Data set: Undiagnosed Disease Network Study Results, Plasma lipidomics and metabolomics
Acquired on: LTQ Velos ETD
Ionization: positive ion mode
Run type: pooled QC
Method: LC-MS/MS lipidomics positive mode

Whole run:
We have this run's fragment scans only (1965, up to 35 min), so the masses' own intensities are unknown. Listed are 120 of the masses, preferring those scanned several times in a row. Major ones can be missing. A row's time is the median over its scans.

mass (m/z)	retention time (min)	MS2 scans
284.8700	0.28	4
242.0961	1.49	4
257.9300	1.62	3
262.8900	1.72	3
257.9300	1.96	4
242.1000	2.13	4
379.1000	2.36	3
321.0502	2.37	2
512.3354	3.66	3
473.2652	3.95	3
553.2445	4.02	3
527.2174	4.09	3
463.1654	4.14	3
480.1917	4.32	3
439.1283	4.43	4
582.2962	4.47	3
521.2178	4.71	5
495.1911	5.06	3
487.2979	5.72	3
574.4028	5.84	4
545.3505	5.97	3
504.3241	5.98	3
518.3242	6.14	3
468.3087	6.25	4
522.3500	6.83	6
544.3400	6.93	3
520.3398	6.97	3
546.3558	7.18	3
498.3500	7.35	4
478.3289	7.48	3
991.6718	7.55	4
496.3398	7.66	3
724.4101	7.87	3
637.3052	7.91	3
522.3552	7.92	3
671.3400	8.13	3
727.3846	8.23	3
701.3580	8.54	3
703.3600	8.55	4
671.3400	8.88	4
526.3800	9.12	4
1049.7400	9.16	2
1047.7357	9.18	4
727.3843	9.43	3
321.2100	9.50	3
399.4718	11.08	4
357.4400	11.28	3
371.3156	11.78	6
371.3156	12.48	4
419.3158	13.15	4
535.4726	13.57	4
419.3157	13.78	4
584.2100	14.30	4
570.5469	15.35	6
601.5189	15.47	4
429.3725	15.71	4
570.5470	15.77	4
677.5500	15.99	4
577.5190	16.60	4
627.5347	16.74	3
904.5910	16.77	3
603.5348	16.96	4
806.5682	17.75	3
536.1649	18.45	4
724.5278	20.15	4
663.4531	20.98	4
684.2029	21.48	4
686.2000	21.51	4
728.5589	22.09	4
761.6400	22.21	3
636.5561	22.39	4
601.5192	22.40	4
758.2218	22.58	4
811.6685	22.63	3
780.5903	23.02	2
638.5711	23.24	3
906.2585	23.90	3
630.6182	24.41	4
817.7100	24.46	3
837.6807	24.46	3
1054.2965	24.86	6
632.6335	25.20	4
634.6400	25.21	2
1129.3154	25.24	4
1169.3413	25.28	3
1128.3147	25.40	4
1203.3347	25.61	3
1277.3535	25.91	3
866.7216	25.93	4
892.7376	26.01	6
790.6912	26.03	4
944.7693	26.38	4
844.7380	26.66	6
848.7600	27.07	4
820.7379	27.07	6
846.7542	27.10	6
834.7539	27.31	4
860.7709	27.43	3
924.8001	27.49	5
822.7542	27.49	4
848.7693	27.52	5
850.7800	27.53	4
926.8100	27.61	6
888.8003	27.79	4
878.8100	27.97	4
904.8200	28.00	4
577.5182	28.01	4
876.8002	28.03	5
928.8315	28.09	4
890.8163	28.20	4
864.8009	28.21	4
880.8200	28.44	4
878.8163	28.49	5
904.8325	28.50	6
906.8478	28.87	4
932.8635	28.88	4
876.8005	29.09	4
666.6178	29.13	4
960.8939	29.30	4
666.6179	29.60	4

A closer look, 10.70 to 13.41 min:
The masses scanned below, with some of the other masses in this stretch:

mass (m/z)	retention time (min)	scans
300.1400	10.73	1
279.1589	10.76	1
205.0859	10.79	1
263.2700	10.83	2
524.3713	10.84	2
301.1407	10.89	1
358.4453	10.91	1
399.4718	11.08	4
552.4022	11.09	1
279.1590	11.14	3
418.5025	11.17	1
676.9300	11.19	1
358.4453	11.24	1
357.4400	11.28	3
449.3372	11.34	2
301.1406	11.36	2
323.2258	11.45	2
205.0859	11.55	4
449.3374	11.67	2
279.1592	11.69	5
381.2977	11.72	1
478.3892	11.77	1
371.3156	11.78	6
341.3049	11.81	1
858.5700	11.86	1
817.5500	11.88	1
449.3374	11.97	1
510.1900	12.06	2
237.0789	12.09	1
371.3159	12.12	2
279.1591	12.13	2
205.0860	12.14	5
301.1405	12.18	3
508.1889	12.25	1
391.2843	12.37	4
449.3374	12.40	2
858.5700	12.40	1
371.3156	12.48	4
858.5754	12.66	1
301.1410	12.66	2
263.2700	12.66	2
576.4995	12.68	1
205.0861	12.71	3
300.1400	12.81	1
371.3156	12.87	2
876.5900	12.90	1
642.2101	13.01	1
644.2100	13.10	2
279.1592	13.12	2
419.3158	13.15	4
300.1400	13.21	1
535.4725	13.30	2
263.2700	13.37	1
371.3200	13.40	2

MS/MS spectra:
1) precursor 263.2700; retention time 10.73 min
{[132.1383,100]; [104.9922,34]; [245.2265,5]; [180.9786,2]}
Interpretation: Best ion formula, uncertain: C14H35N2O2+. A better scan would help confirm this. Estimated probability 0.71.
Peak assignments:
132.1383 C7H18NO+

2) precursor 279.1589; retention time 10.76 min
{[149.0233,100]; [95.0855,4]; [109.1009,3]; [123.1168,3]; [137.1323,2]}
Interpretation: [M+H]+ of C16H22O4; a weak lead is Dibutyl phthalate, CCCCOC(=O)c1ccccc1C(=O)OCCCC or something close to it. Estimated probability 0.52. Likely class: Benzene and substituted derivatives.
Peak assignments:
149.0233 C8H5O3+

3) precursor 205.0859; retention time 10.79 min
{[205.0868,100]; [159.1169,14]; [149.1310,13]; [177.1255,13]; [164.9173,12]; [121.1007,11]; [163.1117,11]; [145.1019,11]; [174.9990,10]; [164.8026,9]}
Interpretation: Best ion formula, uncertain: C12H13O3+. A better scan would help confirm this.

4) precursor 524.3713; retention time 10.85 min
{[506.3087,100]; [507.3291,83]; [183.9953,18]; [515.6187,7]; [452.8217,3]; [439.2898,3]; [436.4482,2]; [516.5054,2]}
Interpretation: Best ion formula, uncertain: C26H55NO7P+.

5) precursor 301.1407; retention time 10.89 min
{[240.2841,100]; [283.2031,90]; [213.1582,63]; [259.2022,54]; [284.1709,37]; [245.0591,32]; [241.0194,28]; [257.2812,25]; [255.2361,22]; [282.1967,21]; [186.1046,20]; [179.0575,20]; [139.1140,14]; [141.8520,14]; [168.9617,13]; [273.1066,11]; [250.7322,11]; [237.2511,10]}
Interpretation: Best ion formula, uncertain: C16H22NaO4+. Much of the strong signal is not assigned to this ion.

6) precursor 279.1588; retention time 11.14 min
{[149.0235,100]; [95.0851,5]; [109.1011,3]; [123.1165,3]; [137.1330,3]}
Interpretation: [M+H]+ of C16H22O4; a weak lead is Dibutyl phthalate, CCCCOC(=O)c1ccccc1C(=O)OCCCC or something close to it. Estimated probability 0.52. Likely class: Benzene and substituted derivatives.
Peak assignments:
95.0851 C7H11+
149.0235 C8H5O3+

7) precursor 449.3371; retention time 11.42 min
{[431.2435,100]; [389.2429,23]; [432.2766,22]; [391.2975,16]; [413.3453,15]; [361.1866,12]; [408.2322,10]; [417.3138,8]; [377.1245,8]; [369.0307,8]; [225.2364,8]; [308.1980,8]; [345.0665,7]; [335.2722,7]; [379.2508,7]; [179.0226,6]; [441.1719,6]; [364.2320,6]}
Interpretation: Best ion formula, uncertain: C26H45N2O4+. A better scan would help confirm this. Much of the strong signal is not assigned to this ion.

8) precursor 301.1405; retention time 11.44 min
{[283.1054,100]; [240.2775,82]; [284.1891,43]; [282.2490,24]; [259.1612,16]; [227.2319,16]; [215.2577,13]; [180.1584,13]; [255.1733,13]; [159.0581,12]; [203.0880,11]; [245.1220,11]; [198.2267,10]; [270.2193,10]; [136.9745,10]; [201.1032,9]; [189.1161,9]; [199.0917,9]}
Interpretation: The ion is C16H22NaO4+. This ion alone may not settle the call. Much of the strong signal is not assigned to this ion.

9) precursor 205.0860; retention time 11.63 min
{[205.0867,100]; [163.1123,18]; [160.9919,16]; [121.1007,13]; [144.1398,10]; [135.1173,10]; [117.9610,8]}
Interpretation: Best ion formula, uncertain: C12H13O3+. A better scan would help confirm this.

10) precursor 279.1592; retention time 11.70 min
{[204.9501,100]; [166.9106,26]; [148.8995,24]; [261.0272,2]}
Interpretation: Best ion formula, uncertain: C16H23O4+. Much of the strong signal is not assigned to this ion.

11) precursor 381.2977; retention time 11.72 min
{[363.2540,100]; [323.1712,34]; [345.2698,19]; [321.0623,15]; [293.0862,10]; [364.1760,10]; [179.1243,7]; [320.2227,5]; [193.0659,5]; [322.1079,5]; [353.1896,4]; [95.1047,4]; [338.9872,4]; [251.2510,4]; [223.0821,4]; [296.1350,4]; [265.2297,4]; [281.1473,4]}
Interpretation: Best ion formula, uncertain: C21H42NaO4+. A better scan would help confirm this. Much of the strong signal is not assigned to this ion.

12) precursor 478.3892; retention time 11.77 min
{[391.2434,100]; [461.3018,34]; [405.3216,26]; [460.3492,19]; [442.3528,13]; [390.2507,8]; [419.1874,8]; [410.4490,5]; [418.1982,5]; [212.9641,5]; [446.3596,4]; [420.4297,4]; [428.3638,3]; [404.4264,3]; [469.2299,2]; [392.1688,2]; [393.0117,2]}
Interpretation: The ion is C29H52NO4+. A better scan would help confirm this. Much of the strong signal is not assigned to this ion.

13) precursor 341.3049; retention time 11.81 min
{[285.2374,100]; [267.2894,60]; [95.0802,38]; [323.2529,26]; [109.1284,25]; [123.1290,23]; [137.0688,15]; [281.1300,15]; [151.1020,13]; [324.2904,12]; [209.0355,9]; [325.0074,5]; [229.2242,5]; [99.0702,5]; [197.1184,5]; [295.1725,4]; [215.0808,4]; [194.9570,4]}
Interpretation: The ion is C21H41O3+. A better scan would help confirm this. Much of the strong signal is not assigned to this ion.

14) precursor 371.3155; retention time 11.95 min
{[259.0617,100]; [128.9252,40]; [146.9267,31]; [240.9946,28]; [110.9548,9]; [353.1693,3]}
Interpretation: The ion is C22H43O4+. A better scan would help confirm this. Much of the strong signal is not assigned to this ion.

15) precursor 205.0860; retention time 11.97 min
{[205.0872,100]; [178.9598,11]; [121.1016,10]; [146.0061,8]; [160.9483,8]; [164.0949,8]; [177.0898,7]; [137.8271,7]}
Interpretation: Best ion formula, uncertain: C12H13O3+. A better scan would help confirm this.

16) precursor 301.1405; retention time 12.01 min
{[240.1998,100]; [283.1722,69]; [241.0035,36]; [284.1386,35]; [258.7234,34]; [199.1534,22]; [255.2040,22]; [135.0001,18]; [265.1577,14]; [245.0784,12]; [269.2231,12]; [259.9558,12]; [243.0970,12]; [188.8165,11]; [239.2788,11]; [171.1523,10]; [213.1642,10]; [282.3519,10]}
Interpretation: The ion is C16H22NaO4+. A better scan would help confirm this. Much of the strong signal is not assigned to this ion.

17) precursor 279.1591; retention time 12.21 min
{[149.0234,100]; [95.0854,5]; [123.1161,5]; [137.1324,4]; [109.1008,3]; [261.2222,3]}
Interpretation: [M+H]+ of C16H22O4; a weak lead is Dibutyl phthalate, CCCCOC(=O)c1ccccc1C(=O)OCCCC or something close to it. Estimated probability 0.52. Likely class: Benzene and substituted derivatives.
Peak assignments:
95.0854 C7H11+
123.1161 C9H15+
149.0234 C8H5O3+

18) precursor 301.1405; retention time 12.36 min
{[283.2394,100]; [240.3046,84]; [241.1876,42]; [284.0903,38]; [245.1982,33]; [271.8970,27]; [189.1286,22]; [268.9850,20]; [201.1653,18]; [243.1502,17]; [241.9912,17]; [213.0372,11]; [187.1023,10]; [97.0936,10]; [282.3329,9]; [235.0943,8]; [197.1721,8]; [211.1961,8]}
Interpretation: Best ion formula, uncertain: C16H22NaO4+. A better scan would help confirm this. Much of the strong signal is not assigned to this ion.

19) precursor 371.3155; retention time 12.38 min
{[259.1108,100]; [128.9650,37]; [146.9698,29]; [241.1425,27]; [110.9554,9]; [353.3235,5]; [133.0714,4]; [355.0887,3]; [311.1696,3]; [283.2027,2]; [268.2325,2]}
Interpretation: The ion is C22H43O4+. A better scan would help confirm this. Much of the strong signal is not assigned to this ion.

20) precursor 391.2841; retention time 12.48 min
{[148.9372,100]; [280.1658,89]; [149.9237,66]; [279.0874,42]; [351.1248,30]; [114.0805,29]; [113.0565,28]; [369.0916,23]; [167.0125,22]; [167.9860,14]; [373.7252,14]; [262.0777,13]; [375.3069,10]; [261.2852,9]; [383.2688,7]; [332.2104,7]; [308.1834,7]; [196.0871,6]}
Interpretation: Best ion formula, uncertain: C24H39O4+. Much of the strong signal is not assigned to this ion.

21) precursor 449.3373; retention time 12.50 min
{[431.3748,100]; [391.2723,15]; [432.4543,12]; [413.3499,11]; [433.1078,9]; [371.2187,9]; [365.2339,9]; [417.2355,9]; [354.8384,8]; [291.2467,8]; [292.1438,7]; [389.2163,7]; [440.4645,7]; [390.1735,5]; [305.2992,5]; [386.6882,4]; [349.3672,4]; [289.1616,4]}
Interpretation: Best ion formula, uncertain: C26H45N2O4+. A better scan would help confirm this. Much of the strong signal is not assigned to this ion.

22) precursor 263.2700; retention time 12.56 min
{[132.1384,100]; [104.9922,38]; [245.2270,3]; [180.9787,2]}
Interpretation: Best ion formula, uncertain: C14H35N2O2+. A better scan would help confirm this. Estimated probability 0.72.
Peak assignments:
132.1384 C7H18NO+

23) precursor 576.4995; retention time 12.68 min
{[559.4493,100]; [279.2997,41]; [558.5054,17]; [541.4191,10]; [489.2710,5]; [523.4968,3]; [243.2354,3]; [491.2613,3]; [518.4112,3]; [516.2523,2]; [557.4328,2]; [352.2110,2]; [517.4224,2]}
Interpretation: Best ion formula, uncertain: C36H66NO4+. A better scan would help confirm this. Much of the strong signal is not assigned to this ion.

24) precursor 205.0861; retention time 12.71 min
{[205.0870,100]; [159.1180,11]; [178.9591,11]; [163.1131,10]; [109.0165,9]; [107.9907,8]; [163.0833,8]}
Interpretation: Best ion formula, uncertain: C12H13O3+. A better scan would help confirm this.

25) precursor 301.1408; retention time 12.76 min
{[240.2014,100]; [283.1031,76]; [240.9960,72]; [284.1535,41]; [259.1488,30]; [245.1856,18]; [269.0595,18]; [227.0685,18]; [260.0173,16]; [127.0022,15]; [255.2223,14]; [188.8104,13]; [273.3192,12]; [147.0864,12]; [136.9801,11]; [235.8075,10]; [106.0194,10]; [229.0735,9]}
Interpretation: The ion is C16H22NaO4+. This ion alone may not settle the call. Much of the strong signal is not assigned to this ion.

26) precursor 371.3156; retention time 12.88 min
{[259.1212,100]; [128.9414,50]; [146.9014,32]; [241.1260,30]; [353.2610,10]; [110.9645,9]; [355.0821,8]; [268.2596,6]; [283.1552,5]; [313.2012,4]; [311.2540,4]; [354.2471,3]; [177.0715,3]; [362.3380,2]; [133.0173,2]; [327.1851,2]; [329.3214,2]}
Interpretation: The ion is C22H43O4+. A better scan would help confirm this. Much of the strong signal is not assigned to this ion.

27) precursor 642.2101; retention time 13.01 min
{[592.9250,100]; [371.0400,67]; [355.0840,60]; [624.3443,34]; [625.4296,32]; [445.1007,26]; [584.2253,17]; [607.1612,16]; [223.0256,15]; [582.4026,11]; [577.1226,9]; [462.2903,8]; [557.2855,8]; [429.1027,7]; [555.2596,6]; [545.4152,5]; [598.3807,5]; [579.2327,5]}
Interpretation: Likely siloxane background ion. A better scan would help confirm this. Estimated probability 0.93.

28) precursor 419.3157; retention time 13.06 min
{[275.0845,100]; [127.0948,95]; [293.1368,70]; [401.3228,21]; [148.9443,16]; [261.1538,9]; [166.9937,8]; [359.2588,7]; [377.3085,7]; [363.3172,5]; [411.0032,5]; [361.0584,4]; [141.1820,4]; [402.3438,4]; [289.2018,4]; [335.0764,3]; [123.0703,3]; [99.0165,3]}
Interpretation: The ion is C26H43O4+. A better scan would help confirm this. Much of the strong signal is not assigned to this ion.

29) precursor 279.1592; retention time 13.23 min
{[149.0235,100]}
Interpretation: C16H23O4+; most likely C16H22O4 as [M+H]+. No structure assigned. Estimated probability 0.86. Likely class: Benzene and substituted derivatives.
Peak assignments:
149.0235 C8H5O3+
Candidates for C16H22O4 [M+H]+, with the chance of each:
Dibutyl phthalate, CCCCOC(=O)c1ccccc1C(=O)OCCCC (0.32)
Octyl hydrogen phthalate, CCCCCCCCOC(=O)c1ccccc1C(=O)O (0.05)
Diisobutyl phthalate, CC(C)COC(=O)c1ccccc1C(=O)OCC(C)C (0.04)
something else (0.59)

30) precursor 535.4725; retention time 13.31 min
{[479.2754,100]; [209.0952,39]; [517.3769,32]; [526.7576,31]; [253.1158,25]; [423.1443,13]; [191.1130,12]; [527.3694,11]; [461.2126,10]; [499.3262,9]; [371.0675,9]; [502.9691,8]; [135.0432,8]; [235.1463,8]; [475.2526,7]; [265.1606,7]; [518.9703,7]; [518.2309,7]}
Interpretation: The ion is C34H63O4+. A better scan would help confirm this. Much of the strong signal is not assigned to this ion.

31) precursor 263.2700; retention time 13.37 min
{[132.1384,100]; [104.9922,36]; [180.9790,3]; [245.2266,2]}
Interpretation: Best ion formula, uncertain: C14H35N2O2+. A better scan would help confirm this. Estimated probability 0.72.
Peak assignments:
132.1384 C7H18NO+

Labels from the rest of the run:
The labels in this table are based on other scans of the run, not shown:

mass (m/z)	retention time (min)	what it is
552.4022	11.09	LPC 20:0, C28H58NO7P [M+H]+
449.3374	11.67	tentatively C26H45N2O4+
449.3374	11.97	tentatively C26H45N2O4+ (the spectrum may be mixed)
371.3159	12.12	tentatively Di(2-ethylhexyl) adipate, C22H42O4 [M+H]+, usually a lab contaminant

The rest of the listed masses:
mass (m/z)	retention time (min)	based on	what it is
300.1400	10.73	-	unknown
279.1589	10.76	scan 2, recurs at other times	tentatively Dibutyl phthalate or an isomer, C16H22O4 [M+H]+, usually a lab contaminant (perhaps background, or a peak's tail)
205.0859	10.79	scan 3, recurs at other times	tentatively C12H13O3+ (perhaps background, or a peak's tail)
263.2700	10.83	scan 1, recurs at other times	tentatively C14H35N2O2+ (perhaps background, or a peak's tail)
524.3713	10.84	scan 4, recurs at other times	tentatively C26H55NO7P+ (perhaps background, or a peak's tail)
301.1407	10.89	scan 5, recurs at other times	tentatively C16H22NaO4+ (the spectrum may be mixed) (perhaps background, or a peak's tail)
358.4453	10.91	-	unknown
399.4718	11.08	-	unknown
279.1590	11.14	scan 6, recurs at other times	tentatively Dibutyl phthalate or an isomer, C16H22O4 [M+H]+, usually a lab contaminant (perhaps background, or a peak's tail)
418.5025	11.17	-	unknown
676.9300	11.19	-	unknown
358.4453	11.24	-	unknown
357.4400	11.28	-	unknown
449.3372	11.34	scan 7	tentatively C26H45N2O4+ (the spectrum may be mixed)
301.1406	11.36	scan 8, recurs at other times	probably C16H22NaO4+ (the spectrum may be mixed) (perhaps background, or a peak's tail)
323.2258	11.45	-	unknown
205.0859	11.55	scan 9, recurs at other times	tentatively C12H13O3+ (perhaps background, or a peak's tail)
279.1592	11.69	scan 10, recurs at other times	tentatively C16H23O4+ (the spectrum may be mixed) (perhaps background, or a peak's tail)
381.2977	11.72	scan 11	tentatively C21H42NaO4+ (the spectrum may be mixed)
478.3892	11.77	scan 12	probably C29H52NO4+ (the spectrum may be mixed)
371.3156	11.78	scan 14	probably C22H43O4+ (the spectrum may be mixed)
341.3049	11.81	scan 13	probably C21H41O3+ (the spectrum may be mixed)
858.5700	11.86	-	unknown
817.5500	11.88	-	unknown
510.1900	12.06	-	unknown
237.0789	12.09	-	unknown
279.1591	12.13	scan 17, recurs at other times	tentatively Dibutyl phthalate or an isomer, C16H22O4 [M+H]+, usually a lab contaminant (perhaps background, or a peak's tail)
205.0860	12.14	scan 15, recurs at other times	tentatively C12H13O3+ (perhaps background, or a peak's tail)
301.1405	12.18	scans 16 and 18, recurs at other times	probably C16H22NaO4+ (the spectrum may be mixed) (perhaps background, or a peak's tail)
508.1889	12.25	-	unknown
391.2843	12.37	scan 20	tentatively C24H39O4+ (the spectrum may be mixed)
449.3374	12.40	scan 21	tentatively C26H45N2O4+ (the spectrum may be mixed)
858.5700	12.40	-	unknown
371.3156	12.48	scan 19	probably C22H43O4+ (the spectrum may be mixed)
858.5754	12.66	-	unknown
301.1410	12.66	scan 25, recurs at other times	probably C16H22NaO4+ (the spectrum may be mixed) (perhaps background, or a peak's tail)
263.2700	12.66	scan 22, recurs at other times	tentatively C14H35N2O2+ (perhaps background, or a peak's tail)
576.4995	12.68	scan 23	tentatively C36H66NO4+ (the spectrum may be mixed)
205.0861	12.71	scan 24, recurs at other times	tentatively C12H13O3+ (perhaps background, or a peak's tail)
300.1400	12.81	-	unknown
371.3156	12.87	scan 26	probably C22H43O4+ (the spectrum may be mixed)
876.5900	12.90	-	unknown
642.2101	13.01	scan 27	probably a siloxane background ion
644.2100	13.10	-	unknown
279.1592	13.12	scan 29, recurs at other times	probably C16H22O4 [M+H]+ (perhaps background, or a peak's tail)
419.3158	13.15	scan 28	probably C26H43O4+ (the spectrum may be mixed)
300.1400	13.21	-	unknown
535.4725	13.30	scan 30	probably C34H63O4+ (the spectrum may be mixed)
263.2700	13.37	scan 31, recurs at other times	tentatively C14H35N2O2+ (perhaps background, or a peak's tail)
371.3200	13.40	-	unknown